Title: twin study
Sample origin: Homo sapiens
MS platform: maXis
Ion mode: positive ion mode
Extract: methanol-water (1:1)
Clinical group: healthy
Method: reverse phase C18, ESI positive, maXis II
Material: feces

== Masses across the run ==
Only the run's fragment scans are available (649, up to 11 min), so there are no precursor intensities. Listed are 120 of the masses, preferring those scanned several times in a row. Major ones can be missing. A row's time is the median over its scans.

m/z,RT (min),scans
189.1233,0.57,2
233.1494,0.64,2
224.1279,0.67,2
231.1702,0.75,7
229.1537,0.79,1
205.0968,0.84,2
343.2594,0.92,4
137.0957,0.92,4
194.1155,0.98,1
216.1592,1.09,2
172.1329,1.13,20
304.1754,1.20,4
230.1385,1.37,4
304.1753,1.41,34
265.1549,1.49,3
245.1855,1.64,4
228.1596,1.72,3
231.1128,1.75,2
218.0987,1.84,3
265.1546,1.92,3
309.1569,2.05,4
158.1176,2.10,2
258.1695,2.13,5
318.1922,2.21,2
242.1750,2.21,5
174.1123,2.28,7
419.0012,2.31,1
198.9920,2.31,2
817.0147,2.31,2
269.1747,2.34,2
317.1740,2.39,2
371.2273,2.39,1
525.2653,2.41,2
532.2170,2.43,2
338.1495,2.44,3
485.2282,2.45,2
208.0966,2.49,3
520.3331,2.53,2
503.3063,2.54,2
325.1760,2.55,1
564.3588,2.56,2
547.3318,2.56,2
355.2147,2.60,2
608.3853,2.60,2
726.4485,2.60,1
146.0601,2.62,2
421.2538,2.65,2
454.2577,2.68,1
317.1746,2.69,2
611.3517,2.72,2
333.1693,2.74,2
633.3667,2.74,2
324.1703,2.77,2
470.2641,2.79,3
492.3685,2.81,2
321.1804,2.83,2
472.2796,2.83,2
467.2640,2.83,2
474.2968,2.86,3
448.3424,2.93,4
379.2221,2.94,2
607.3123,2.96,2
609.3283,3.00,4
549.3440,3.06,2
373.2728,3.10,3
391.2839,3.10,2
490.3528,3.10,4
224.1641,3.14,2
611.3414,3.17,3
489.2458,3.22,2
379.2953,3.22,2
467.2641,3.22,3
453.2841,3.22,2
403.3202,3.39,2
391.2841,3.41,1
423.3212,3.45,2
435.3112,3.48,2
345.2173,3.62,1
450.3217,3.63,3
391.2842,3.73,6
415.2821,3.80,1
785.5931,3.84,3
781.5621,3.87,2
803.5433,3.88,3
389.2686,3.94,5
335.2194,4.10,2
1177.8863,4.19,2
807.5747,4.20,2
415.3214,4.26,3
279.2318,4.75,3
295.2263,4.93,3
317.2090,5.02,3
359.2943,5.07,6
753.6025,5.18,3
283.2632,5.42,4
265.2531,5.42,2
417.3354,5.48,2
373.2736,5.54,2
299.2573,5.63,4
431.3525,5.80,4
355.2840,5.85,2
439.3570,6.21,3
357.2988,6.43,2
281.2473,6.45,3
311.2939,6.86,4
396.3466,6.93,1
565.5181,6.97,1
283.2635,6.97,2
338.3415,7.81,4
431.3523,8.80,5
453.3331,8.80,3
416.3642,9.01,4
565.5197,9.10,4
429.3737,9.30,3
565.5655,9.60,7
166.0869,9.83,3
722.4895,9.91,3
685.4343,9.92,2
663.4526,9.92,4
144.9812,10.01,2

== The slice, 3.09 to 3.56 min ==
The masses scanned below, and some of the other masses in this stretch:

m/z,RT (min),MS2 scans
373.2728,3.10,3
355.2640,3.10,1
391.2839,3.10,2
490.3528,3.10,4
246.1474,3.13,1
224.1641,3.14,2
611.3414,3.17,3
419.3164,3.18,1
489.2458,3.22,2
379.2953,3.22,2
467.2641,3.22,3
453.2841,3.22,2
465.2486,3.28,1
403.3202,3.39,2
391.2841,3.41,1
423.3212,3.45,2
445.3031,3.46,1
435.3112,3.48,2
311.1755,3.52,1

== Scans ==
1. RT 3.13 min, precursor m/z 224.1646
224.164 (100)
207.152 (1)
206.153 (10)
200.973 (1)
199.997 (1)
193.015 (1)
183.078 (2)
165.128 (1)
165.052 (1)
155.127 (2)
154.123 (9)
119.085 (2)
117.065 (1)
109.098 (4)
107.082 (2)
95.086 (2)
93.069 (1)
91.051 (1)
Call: Tentative composition C13H22NO2+. This scan alone may not settle the call.

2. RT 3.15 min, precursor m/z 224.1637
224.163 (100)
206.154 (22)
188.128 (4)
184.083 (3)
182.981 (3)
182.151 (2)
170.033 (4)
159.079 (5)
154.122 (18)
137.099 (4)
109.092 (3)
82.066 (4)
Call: Tentative composition C13H22NO2+. (p = 0.75).
Peaks: 224.163 C13H22NO2+ (precursor); 206.154 C13H20NO+ (loss of H2O); 154.122 C9H16NO+ (loss of C4H6O); 82.066 C5H8N+

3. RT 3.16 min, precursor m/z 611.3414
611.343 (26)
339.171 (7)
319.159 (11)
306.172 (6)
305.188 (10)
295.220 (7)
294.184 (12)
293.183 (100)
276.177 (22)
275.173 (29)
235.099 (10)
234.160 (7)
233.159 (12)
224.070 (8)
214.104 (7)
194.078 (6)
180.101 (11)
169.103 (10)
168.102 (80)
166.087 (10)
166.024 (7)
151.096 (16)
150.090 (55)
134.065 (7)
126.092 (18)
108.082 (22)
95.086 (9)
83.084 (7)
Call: Likely formula C33H46N4O7 ([M+H]+, ion C33H47N4O7+). (p = 0.81).
Peaks: 611.343 C33H47N4O7+ (precursor); 339.171 C20H23N2O3+; 319.159 C12H23N4O6+; 305.188 C22H25O+; 294.184 C20H24NO+; 234.160 C13H20N3O+; 233.159 C9H21N4O3+; 224.070 C14H10NO2+; 214.104 C5H16N3O6+; 180.101 C10H14NO2+; 168.102 C9H14NO2+; 166.087 C9H12NO2+; 166.024 C6H4N3O3+; 150.090 C9H12NO+; 95.086 C7H11+

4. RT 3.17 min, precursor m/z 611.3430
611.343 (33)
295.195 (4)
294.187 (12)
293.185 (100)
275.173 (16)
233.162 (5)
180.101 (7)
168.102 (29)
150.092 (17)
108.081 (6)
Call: Likely formula C33H46N4O7 ([M+H]+, ion C33H47N4O7+). (p = 0.79).
Peaks: 611.343 C33H47N4O7+ (precursor); 293.185 C16H25N2O3+; 275.173 C16H23N2O2+; 180.101 C10H14NO2+; 168.102 C9H14NO2+; 150.092 C9H12NO+; 108.081 C7H10N+

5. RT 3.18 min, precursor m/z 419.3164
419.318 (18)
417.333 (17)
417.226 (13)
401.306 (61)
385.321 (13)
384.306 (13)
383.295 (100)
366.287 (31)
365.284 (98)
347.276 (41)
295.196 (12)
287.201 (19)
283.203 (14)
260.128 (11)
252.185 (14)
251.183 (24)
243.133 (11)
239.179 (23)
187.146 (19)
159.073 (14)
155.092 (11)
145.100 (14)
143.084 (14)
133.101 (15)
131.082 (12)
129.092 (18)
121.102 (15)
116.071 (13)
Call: Tentative composition C26H43O4+.

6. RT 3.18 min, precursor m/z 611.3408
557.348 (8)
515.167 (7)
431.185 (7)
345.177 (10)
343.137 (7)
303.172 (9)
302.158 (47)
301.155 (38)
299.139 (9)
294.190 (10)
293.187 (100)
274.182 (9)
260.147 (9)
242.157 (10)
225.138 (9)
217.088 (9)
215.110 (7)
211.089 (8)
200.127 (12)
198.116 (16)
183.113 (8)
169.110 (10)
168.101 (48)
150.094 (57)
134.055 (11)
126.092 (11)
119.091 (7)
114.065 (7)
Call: Likely formula C33H46N4O7 ([M+H]+, ion C33H47N4O7+). (p = 0.79). Class: Tetrapyrroles and derivatives. This scan alone may not settle the call.
Peaks: 345.177 C14H25N4O6+; 301.155 C17H21N2O3+; 299.139 C17H19N2O3+; 293.187 C16H25N2O3+; 225.138 C15H17N2+; 200.127 C10H18NO3+; 198.116 C13H14N2+•; 183.113 C9H15N2O2+; 168.101 C9H14NO2+; 126.092 C7H12NO+; 114.065 C4H8N3O+

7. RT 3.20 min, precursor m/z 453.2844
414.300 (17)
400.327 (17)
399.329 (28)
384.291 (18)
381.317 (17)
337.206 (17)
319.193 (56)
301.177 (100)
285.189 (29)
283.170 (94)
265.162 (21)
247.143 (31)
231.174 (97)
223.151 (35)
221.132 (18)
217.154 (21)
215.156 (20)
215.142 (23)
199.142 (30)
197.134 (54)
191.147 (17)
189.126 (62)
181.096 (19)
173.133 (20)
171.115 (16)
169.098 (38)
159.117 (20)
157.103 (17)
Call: Composition C25H41O7+; not identified further. Some main peaks are unassigned, so the spectrum may be mixed.

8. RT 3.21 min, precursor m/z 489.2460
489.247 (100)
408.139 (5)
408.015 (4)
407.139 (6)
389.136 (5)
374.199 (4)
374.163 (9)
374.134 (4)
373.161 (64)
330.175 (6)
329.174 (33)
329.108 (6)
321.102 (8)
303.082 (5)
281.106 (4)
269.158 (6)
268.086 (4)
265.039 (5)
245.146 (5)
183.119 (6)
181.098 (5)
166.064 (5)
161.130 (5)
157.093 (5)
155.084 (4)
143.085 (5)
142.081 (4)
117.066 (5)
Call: Tentative composition C25H38NaO8+. (p = 0.85).
Peaks: 489.247 C25H38NaO8+ (precursor); 373.161 C19H26NaO6+; 329.174 C20H25O4+; 303.082 C14H16NaO6+; 269.158 C11H25O7+; 143.085 C11H11+

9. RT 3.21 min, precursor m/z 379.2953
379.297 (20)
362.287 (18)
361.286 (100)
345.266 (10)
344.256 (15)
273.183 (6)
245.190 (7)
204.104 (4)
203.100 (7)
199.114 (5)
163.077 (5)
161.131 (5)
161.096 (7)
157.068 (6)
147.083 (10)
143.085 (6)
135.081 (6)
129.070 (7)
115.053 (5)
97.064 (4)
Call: Tentative composition C22H39N2O3+. (p = 0.76).
Peaks: 379.297 C22H39N2O3+ (precursor); 361.286 C22H37N2O2+ (loss of H2O); 345.266 C22H35NO2+•; 245.190 C17H25O+; 161.096 C11H13O+; 143.085 C11H11+; 129.070 C10H9+; 115.053 C9H7+; 97.064 C6H9O+

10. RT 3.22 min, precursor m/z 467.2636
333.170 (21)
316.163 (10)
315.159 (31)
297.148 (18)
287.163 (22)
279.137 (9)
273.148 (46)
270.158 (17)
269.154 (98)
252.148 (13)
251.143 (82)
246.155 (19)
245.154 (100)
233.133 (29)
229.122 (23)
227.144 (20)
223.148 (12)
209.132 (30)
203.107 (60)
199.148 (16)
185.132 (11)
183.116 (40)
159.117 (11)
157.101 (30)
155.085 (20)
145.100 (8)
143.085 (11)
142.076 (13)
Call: Likely formula C25H38O8 ([M+H]+, ion C25H39O8+). (p = 0.94).
Peaks: 333.170 C19H25O5+; 287.163 C18H23O3+; 273.148 C17H21O3+; 251.143 C18H19O+; 245.154 C16H21O2+; 233.133 C18H17+; 229.122 C15H17O2+; 227.144 C16H19O+; 223.148 C17H19+; 209.132 C16H17+; 203.107 C13H15O2+; 199.148 C15H19+; 185.132 C14H17+; 183.116 C14H15+; 159.117 C12H15+; 157.101 C12H13+; 155.085 C12H11+; 145.100 C11H13+; 143.085 C11H11+

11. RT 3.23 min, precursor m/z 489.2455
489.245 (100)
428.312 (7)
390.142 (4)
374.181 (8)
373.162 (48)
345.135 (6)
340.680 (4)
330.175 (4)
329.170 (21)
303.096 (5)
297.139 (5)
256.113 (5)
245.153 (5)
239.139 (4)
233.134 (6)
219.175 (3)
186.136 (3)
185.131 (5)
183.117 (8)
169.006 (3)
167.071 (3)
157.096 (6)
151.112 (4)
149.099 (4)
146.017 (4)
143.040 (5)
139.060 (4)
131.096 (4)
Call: Comes out with scan 10, and the two masses fit one molecule, C25H38O8, as [M+H]+ there and [M+Na]+ here. So this ion is probably C25H38NaO8+.
Peaks: 489.245 C25H38NaO8+ (precursor); 373.162 C19H26NaO6+; 329.170 C18H26NaO4+; 245.153 C16H21O2+; 219.175 C15H23O+; 183.117 C14H15+; 151.112 C10H15O+; 139.060 C4H11O5+

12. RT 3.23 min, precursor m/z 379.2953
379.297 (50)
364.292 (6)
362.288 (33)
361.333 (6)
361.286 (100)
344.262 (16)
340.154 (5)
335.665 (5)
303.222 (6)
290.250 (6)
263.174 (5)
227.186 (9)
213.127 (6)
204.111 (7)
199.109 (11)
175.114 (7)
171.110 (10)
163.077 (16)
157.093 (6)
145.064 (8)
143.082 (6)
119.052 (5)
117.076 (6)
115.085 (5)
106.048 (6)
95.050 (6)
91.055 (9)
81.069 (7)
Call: Tentative composition C22H39N2O3+. (p = 0.52).
Peaks: 379.297 C22H39N2O3+ (precursor); 361.286 C22H37N2O2+ (loss of H2O); 263.174 C15H23N2O2+; 145.064 C10H9O+; 95.050 C6H7O+; 91.055 C7H7+

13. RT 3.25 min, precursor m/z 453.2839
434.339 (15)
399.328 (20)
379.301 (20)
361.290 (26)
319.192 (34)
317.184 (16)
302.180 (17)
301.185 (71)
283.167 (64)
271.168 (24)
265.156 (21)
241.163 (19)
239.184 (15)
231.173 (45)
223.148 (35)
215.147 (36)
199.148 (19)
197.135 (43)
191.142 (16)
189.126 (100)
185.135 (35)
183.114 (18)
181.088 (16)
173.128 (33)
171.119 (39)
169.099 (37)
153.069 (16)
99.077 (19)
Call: Likely formula C25H40O7 ([M+H]+, ion C25H41O7+). Some main peaks are unassigned, so the spectrum may be mixed.

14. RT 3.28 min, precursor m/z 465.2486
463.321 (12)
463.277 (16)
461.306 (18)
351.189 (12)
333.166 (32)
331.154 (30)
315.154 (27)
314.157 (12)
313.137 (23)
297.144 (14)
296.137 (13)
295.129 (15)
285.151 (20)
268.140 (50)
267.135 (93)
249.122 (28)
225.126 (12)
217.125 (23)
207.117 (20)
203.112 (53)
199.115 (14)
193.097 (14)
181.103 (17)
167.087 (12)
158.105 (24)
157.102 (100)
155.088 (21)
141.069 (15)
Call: Small ions: 157.102 C12H13+, 141.069 C11H9+.

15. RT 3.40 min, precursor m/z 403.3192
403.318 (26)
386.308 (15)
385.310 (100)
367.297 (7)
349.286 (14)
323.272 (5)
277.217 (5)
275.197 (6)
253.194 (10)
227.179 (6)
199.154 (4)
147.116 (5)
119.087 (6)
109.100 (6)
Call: Composition C26H43O3+; not identified further. (p = 0.95).
Peaks: 403.318 C26H43O3+ (precursor); 385.310 C26H41O2+ (loss of H2O); 367.297 C26H39O+ (loss of 2 H2O); 349.286 C26H37+ (loss of 3 H2O); 323.272 C24H35+; 277.217 C18H29O2+; 227.179 C17H23+; 147.116 C11H15+; 109.100 C8H13+

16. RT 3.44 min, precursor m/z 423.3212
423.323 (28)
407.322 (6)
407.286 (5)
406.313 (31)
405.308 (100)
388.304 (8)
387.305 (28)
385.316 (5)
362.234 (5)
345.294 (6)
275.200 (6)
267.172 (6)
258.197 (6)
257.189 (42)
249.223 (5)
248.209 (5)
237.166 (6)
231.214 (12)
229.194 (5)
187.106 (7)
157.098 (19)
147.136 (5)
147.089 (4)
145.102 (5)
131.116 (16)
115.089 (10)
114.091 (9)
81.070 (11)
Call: Tentative composition C24H43N2O4+. This scan alone may not settle the call.

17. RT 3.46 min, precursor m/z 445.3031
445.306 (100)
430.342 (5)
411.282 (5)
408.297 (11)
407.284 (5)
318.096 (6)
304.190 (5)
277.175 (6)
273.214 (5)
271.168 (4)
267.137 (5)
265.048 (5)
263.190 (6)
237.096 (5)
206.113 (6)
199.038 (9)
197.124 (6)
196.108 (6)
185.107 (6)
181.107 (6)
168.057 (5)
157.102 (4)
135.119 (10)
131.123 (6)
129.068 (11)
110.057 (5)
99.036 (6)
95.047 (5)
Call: Tentative composition C24H42N2NaO4+. Another ion of the same compound would help confirm this.

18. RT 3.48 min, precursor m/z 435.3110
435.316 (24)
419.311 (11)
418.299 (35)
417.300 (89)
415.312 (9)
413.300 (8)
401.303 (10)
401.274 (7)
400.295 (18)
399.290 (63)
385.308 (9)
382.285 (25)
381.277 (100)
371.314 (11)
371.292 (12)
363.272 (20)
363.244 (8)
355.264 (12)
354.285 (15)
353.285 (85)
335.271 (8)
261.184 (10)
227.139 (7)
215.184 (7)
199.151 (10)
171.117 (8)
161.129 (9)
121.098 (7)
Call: Composition C26H43O5+; not identified further. (p = 0.95).
Peaks: 417.300 C26H41O4+ (loss of H2O); 399.290 C26H39O3+ (loss of 2 H2O); 382.285 C26H38O2+•; 381.277 C26H37O2+ (loss of 3 H2O); 371.292 C25H39O2+ (loss of CH2O2 + H2O); 355.264 C24H35O2+; 353.285 C25H37O+; 335.271 C25H35+; 261.184 C17H25O2+; 171.117 C13H15+

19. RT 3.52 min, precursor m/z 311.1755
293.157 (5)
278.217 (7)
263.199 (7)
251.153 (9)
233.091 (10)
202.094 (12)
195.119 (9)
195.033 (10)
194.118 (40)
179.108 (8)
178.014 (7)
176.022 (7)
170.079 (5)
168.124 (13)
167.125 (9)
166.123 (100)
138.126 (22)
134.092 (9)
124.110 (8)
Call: Formula candidates: C19H23N2O2+, score 0.38. Small ions: 168.124 C7H14N5+, 166.123 C10H16NO+.

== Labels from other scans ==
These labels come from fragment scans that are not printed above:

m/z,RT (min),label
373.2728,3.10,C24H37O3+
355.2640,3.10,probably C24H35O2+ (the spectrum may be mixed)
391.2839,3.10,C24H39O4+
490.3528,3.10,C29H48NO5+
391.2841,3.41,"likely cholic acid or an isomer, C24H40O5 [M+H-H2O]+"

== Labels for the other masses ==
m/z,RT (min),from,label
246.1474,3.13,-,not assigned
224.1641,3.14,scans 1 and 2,tentatively C13H22NO2+
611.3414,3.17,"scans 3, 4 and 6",probably C33H46N4O7 [M+H]+
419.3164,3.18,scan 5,tentatively C26H43O4+
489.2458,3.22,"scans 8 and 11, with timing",probably [M+Na]+ of the molecule that gives 467.2641 (C25H38O8)
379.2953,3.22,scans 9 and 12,tentatively C22H39N2O3+
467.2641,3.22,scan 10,probably C25H38O8 [M+H]+
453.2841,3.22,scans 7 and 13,probably C25H40O7 [M+H]+ (the spectrum may be mixed)
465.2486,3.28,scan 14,not assigned
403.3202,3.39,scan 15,C26H43O3+
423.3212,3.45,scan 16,tentatively C24H43N2O4+
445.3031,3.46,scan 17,tentatively C24H42N2NaO4+
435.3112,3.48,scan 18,C26H43O5+
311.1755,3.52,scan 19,not assigned

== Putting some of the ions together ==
- At 3.22 min, 2 masses probably come from one molecule, C25H38O8: 467.2641 [M+H]+ and 489.2458 [M+Na]+.